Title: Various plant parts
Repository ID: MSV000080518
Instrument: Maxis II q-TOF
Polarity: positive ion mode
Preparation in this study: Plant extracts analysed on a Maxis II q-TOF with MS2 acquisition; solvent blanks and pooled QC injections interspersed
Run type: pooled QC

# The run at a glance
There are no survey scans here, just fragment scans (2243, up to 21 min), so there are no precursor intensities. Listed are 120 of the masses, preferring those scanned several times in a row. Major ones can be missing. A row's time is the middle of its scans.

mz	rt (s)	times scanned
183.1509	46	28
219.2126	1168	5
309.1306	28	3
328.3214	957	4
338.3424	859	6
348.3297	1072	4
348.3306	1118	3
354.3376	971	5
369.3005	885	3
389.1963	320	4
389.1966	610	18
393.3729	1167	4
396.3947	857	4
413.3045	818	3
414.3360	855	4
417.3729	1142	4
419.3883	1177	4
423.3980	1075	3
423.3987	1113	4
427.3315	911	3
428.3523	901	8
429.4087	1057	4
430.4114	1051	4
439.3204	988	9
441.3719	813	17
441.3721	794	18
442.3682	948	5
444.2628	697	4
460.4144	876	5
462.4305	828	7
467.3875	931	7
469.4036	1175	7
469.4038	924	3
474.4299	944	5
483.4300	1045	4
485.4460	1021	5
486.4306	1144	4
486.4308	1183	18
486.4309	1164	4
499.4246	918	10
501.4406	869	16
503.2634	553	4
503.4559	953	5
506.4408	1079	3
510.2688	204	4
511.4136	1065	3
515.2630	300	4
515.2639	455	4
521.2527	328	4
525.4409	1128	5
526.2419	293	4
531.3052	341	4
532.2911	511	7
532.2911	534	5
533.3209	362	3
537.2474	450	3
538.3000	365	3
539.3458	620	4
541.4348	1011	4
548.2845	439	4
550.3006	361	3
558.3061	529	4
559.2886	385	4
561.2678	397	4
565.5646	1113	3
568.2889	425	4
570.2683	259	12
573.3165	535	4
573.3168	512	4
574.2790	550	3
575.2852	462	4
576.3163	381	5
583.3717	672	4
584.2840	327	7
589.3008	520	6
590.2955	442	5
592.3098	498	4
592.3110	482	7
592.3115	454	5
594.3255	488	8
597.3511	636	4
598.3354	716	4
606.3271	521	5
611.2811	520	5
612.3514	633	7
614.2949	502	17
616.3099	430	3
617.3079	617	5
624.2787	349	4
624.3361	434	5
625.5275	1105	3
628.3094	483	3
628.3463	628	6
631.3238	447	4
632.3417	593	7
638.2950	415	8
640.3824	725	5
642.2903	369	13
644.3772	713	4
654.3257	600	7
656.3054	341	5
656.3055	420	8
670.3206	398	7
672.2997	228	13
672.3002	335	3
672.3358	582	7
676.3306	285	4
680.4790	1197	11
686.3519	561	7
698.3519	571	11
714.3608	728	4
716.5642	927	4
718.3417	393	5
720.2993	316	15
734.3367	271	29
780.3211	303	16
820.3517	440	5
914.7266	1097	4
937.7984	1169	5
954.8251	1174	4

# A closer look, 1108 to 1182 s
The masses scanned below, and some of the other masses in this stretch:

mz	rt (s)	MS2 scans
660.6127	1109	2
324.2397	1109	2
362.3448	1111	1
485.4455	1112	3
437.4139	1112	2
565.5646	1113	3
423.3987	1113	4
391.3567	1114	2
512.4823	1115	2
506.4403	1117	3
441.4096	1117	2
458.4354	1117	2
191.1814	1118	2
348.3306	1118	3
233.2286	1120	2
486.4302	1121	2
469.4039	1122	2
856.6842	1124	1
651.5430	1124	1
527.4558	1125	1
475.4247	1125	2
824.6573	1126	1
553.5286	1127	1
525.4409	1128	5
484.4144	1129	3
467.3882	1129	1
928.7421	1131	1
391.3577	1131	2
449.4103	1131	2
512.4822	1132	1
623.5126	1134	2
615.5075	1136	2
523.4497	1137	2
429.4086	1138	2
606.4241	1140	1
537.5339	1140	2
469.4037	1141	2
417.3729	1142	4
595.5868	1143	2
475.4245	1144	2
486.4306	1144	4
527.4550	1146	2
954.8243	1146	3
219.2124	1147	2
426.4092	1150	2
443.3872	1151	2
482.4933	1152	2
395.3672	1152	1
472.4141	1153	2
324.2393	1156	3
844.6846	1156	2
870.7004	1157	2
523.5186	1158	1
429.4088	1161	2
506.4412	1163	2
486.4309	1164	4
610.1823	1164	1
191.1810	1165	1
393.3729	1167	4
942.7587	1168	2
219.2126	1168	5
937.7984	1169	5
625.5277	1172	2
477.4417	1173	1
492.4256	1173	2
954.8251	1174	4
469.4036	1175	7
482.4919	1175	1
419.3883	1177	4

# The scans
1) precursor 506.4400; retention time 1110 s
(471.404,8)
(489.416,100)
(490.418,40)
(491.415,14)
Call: Ranked ion formulas (unconfirmed): C28H60NO6+, score 0.71. Top candidate: [M+NH4]+ of C28H56O6. If C28H60NO6+: assigned product ions: 489.416 C28H57O6+, 471.404 C28H55O5+. Precursor loses NH3 to 489.416.

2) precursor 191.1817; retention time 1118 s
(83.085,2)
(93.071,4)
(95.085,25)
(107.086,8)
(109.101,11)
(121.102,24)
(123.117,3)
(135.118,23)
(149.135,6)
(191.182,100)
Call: Precursor loses C3H6 to 149.135, C4H8 to 135.118. By mass alone: 135.118 C10H15+, 121.102 C9H13+, 107.086 C8H11+, 93.071 C7H9+.

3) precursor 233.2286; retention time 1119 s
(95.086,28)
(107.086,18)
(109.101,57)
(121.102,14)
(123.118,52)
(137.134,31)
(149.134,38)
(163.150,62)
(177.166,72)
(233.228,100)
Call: Ion formula C17H29+; adduct and structure open. Confidence 1.00.
Assigned peaks:
  m/z 233.228 precursor
  m/z 149.134 C11H17+ loss of C6H12
  m/z 137.134 C10H17+ loss of C7H12
  m/z 123.118 C9H15+
  m/z 121.102 C9H13+
  m/z 109.101 C8H13+
  m/z 107.086 C8H11+
  m/z 95.086 C7H11+

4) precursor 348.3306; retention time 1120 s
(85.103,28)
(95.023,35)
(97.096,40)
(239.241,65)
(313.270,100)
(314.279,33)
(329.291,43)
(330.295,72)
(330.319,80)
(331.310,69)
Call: Precursor loses H2O to 330.319.

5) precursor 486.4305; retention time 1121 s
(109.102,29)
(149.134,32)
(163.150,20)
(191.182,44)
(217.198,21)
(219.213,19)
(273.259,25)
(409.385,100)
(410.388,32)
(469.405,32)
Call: C32H56NO2+; most likely C32H52O2 as [M+NH4]+. No structure assigned. Confidence 0.95. Likely class: Prenol lipids.
Assigned peaks:
  m/z 469.405 C32H53O2+ loss of NH3
  m/z 409.385 C30H49+ loss of C2H7NO2
  m/z 273.259 C20H33+
  m/z 149.134 C11H17+
  m/z 109.102 C8H13+

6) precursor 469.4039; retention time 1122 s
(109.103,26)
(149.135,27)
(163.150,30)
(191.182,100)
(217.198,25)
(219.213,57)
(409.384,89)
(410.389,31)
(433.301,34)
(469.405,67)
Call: Elutes with scan 5, and together they fit one molecule, C32H52O2, as [M+NH4]+ there and [M+H]+ here. The ion is then C32H53O2+.

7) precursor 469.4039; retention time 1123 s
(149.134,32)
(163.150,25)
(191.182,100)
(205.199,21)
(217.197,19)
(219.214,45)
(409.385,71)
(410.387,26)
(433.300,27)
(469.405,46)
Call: Appears at about the same time as scan 5, and the two masses fit one molecule, C32H52O2, as [M+NH4]+ there and [M+H]+ here. So this ion is probably C32H53O2+.

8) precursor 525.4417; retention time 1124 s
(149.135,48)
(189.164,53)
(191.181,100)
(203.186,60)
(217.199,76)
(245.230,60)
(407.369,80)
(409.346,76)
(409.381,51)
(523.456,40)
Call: Unknown.

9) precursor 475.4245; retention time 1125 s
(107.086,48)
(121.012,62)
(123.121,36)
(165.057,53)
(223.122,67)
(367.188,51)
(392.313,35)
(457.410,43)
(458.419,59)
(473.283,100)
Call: Precursor loses H2O to 457.410. By mass alone: 107.086 C8H11+.

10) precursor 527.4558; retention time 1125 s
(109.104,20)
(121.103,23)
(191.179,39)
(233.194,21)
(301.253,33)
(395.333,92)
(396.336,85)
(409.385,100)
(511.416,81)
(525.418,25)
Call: Ion formula C34H59N2O2+; adduct and structure open. This ion alone may not settle the call.

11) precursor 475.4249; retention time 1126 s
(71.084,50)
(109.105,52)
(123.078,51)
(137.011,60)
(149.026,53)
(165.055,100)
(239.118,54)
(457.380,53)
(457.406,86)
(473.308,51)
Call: By mass alone: 71.084 C5H11+.

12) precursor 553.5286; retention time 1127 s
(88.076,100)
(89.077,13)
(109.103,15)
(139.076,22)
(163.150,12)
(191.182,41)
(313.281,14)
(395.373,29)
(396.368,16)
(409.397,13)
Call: Tentative composition C34H69N2O3+. This ion alone may not settle the call. Confidence 0.67.
Assigned peaks:
  m/z 313.281 C18H37N2O2+
  m/z 139.076 C8H11O2+
  m/z 88.076 C4H10NO+

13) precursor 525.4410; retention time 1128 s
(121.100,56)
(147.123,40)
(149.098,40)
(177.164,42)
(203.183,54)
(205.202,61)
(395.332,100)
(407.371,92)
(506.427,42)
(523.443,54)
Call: Tentative composition C34H57N2O2+. Confidence 0.57.
Assigned peaks:
  m/z 407.371 C30H47+
  m/z 395.332 C28H43O+
  m/z 177.164 C13H21+
  m/z 121.100 C9H13+

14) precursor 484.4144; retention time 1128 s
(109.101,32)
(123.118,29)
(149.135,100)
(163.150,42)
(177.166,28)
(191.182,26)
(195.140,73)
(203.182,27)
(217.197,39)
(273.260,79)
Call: Tentative composition C32H54NO2+. Some main peaks are unassigned, so the spectrum may be mixed.

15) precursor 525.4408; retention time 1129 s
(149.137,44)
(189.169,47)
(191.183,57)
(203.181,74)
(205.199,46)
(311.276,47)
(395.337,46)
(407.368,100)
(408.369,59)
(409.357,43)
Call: Tentative composition C34H57N2O2+. Confidence 0.57.
Assigned peaks:
  m/z 409.357 C28H45N2+
  m/z 407.368 C30H47+
  m/z 395.337 C27H43N2+
  m/z 311.276 C23H35+
  m/z 203.181 C15H23+
Ranked candidates for C34H56N2O2 [M+H]+:
  C=C(C)C1CCC2(C(=O)N3CCNCC3)CCC3(C)C(CCC4C5(C)CCC(O)C(C)(C)C5CCC43C)C12: 10%
  other: 90%

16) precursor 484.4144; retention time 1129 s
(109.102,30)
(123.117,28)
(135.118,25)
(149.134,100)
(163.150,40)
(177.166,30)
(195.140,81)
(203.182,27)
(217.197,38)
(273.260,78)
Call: Tentative composition C32H54NO2+. Some main peaks are unassigned, so the spectrum may be mixed.

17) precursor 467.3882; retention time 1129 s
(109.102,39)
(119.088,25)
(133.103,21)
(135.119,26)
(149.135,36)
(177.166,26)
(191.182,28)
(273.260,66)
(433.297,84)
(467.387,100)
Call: Ion formula C32H51O2+; adduct and structure open. A better scan would help confirm this. Some main peaks are unassigned, so the spectrum may be mixed.

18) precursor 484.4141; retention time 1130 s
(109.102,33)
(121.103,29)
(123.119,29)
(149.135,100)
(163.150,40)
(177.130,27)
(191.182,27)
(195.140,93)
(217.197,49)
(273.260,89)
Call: Tentative composition C32H54NO2+. Some main peaks are unassigned, so the spectrum may be mixed.

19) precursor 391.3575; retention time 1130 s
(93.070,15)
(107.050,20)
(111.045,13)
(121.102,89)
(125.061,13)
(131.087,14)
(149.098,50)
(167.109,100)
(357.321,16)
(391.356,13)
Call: By mass alone: 125.061 C7H9O2+, 121.102 C9H13+.

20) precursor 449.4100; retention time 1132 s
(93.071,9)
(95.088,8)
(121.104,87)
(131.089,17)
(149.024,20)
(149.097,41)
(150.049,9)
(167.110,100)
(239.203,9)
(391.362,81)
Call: By mass alone: 93.071 C7H9+.

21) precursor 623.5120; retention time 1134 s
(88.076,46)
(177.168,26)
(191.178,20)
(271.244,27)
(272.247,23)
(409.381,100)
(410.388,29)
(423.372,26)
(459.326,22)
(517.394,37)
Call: Tentative composition C40H67N2O3+. This ion alone may not settle the call. Confidence 0.86.
Assigned peaks:
  m/z 423.372 C29H47N2+
  m/z 271.244 C20H31+
  m/z 191.178 C14H23+
  m/z 88.076 C4H10NO+

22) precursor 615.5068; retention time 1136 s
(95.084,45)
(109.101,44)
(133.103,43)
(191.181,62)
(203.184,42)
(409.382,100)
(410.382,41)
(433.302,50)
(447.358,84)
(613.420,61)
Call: No annotation.

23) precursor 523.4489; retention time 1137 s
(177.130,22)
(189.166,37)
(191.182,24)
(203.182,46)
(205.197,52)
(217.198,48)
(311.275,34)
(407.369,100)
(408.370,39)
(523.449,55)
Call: C36H59O2+; most likely C36H58O2 as [M+H]+. No structure assigned. Confidence 0.72. Likely class: Prenol lipids.
Assigned peaks:
  m/z 523.449 precursor
  m/z 407.369 C30H47+
  m/z 311.275 C23H35+
  m/z 205.197 C15H25+

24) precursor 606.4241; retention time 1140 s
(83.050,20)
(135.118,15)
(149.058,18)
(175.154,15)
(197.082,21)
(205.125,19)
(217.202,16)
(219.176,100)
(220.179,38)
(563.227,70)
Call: By mass alone: 135.118 C10H15+.

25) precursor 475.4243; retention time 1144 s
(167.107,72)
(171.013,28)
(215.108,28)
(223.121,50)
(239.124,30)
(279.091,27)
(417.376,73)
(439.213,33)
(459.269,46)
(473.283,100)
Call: No confident match or formula.

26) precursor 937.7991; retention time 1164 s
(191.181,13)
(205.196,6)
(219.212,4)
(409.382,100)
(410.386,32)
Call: Tentative composition C64H105O4+. Confidence 0.53.
Assigned peaks:
  m/z 409.382 C30H49+
  m/z 219.212 C16H27+
  m/z 205.196 C15H25+
  m/z 191.181 C14H23+
Ranked candidates for C32H52O2 [2M+H]+:
  CC(=O)OC1CCC2(C)C(CCC3(C)C2CC=C2C4C(C)C(C)CCC4(C)CCC23C)C1(C)C: 9%
  beta-amyrin acetate, CC(=O)OC1CCC2(C)C(CCC3(C)C2CC=C2C4CC(C)(C)CCC4(C)CCC23C)C1(C)C: 6%
  other: 85%

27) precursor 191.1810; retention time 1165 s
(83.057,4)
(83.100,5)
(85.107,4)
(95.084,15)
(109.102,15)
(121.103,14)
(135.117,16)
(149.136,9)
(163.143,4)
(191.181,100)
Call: Ion formula C14H23+; adduct and structure open. A better scan would help confirm this. Confidence 0.98.
Assigned peaks:
  m/z 191.181 precursor
  m/z 135.117 C10H15+ loss of C4H8
  m/z 121.103 C9H13+ loss of C5H10
  m/z 109.102 C8H13+ loss of C6H10
  m/z 95.084 C7H11+ loss of C7H12

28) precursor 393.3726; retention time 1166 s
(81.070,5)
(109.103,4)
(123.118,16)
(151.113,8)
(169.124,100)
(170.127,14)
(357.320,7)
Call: C26H49O2+; most likely C26H48O2 as [M+H]+. No structure assigned. Confidence 0.78. Likely class: Fatty Acyls.
Assigned peaks:
  m/z 169.124 C10H17O2+
  m/z 151.113 C10H15O+
  m/z 123.118 C9H15+
  m/z 109.103 C8H13+
  m/z 81.070 C6H9+

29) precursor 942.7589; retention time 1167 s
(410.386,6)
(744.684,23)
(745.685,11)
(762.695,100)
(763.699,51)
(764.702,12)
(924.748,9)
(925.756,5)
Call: A weak lead: HexCer 48:2;O5, C54H103NO11, [M+H]+. Confidence 0.72.
Assigned peaks:
  m/z 924.748 C54H102NO10+ loss of H2O
  m/z 763.699 C52H91O3+
  m/z 762.695 C48H92NO5+
  m/z 744.684 C48H90NO4+

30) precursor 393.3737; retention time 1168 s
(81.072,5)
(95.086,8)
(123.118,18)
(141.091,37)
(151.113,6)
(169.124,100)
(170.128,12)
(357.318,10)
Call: Tentative composition C26H49O2+. A better scan would help confirm this. Some main peaks are unassigned, so the spectrum may be mixed.

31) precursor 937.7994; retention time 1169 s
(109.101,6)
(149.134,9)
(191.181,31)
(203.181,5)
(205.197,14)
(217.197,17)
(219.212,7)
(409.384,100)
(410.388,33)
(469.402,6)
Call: Tentative composition C64H105O4+. Confidence 0.53.
Assigned peaks:
  m/z 469.402 C32H53O2+
  m/z 409.384 C30H49+
  m/z 219.212 C16H27+
  m/z 217.197 C16H25+
  m/z 203.181 C15H23+
  m/z 109.101 C8H13+
Ranked candidates for C32H52O2 [2M+H]+:
  CC(=O)OC1CCC2(C)C(CCC3(C)C2CC=C2C4C(C)C(C)CCC4(C)CCC23C)C1(C)C: 9%
  beta-amyrin acetate, CC(=O)OC1CCC2(C)C(CCC3(C)C2CC=C2C4CC(C)(C)CCC4(C)CCC23C)C1(C)C: 6%
  other: 85%

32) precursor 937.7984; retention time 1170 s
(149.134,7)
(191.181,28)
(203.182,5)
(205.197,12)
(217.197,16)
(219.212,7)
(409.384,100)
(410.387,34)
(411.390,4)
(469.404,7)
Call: Tentative composition C64H105O4+. Confidence 0.53.
Assigned peaks:
  m/z 469.404 C32H53O2+
  m/z 409.384 C30H49+
  m/z 219.212 C16H27+
  m/z 149.134 C11H17+
Ranked candidates for C32H52O2 [2M+H]+:
  CC(=O)OC1CCC2(C)C(CCC3(C)C2CC=C2C4C(C)C(C)CCC4(C)CCC23C)C1(C)C: 9%
  beta-amyrin acetate, CC(=O)OC1CCC2(C)C(CCC3(C)C2CC=C2C4CC(C)(C)CCC4(C)CCC23C)C1(C)C: 6%
  other: 85%

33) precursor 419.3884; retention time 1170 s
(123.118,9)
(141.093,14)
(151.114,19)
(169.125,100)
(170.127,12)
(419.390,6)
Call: Tentative composition C28H51O2+. This ion alone may not settle the call. Some main peaks are unassigned, so the spectrum may be mixed.

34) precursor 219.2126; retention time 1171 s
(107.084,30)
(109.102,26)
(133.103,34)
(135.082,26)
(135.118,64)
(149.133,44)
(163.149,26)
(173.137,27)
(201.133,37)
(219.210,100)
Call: Tentative composition C16H27+. A better scan would help confirm this. Some main peaks are unassigned, so the spectrum may be mixed.

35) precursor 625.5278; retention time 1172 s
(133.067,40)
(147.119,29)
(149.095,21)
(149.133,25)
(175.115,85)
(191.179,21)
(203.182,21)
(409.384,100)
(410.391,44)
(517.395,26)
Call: Tentative composition C40H69N2O3+. This ion alone may not settle the call. Confidence 0.75.
Assigned peaks:
  m/z 409.384 C30H49+
  m/z 191.179 C14H23+
  m/z 149.133 C11H17+
  m/z 149.095 C10H13O+

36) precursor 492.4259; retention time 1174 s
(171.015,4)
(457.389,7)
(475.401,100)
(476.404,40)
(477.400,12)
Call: Ranked ion formulas (unconfirmed): C27H58NO6+, score 0.78. If C27H58NO6+: peaks explained: 475.401 C27H55O6+, 457.389 C27H53O5+. Precursor loses NH3 to 475.401.

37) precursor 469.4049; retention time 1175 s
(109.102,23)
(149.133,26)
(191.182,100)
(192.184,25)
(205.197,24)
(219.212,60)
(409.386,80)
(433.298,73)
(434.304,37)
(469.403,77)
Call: Ion formula C32H53O2+; adduct and structure open. A better scan would help confirm this.

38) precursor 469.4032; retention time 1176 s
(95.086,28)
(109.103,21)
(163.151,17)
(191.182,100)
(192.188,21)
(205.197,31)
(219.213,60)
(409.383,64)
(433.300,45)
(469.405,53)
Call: C32H53O2+; most likely C32H52O2 as [M+H]+. No structure assigned.

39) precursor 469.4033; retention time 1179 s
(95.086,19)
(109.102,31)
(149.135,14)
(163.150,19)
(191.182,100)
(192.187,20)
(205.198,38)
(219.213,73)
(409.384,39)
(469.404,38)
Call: Ion formula C32H53O2+; adduct and structure open. This ion alone may not settle the call. Some main peaks are unassigned, so the spectrum may be mixed.

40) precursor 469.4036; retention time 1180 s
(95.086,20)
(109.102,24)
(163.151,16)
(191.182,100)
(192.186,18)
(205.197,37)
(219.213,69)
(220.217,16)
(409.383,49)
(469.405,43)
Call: Ion formula C32H53O2+; adduct and structure open. This ion alone may not settle the call. Some main peaks are unassigned, so the spectrum may be mixed.

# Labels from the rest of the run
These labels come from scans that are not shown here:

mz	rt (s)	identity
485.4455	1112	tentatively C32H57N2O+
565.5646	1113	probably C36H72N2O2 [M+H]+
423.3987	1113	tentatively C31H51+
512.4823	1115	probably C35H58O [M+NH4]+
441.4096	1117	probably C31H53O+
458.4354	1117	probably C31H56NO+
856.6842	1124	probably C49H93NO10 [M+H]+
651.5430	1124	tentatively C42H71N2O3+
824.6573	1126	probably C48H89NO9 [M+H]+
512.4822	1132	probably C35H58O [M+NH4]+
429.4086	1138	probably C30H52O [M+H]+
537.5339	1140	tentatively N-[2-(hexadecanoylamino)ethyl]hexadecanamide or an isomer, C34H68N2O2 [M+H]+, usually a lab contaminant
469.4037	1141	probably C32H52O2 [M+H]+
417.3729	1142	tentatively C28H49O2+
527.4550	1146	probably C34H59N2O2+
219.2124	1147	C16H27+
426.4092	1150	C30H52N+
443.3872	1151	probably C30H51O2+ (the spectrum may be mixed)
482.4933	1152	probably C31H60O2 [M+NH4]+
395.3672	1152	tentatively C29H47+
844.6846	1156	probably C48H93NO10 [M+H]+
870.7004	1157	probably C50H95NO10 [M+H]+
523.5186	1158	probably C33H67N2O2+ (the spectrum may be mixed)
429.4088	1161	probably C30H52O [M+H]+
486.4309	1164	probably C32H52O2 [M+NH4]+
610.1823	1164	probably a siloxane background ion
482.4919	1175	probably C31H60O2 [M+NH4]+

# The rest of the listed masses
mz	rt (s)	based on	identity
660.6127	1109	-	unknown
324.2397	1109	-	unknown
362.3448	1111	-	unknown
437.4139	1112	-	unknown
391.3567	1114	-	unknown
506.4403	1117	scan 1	unknown
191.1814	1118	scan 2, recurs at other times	unknown (perhaps background, or a peak's tail)
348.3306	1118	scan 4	unknown
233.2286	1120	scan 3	C17H29+
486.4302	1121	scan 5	probably C32H52O2 [M+NH4]+
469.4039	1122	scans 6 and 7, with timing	probably [M+H]+ of the molecule that gives 486.4302 (C32H52O2)
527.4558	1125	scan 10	probably C34H59N2O2+
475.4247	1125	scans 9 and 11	unknown
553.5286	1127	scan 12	tentatively C34H69N2O3+
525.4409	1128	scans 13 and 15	tentatively C34H57N2O2+
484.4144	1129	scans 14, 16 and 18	tentatively C32H54NO2+ (the spectrum may be mixed)
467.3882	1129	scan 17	probably C32H51O2+ (the spectrum may be mixed)
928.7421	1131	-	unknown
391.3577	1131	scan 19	unknown
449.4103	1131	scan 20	unknown
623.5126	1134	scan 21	tentatively C40H67N2O3+
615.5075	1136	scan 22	unknown
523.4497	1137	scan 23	probably C36H58O2 [M+H]+
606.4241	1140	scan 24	unknown
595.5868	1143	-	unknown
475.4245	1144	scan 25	unknown
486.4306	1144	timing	probably [M+NH4]+ of the molecule that gives 469.4037 (C32H52O2)
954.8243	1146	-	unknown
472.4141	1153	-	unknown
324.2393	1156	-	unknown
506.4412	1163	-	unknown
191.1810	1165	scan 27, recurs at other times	probably C14H23+ (perhaps background, or a peak's tail)
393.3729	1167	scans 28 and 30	probably C26H48O2 [M+H]+
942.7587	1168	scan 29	tentatively HexCer 48:2;O5, C54H103NO11 [M+H]+
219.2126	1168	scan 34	tentatively C16H27+ (the spectrum may be mixed)
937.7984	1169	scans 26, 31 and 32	tentatively C64H105O4+
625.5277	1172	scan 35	tentatively C40H69N2O3+
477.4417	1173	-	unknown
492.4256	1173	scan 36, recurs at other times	unknown (perhaps background, or a peak's tail)
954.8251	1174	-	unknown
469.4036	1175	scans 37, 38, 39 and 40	probably C32H52O2 [M+H]+
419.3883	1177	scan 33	tentatively C28H51O2+ (the spectrum may be mixed)

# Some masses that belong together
- At 1121 s, 2 masses probably come from one molecule, C32H52O2: 486.4302 [M+NH4]+ and 469.4039 [M+H]+.
- At 1141 s, 2 masses probably come from one molecule, C32H52O2: 469.4037 [M+H]+ and 486.4306 [M+NH4]+.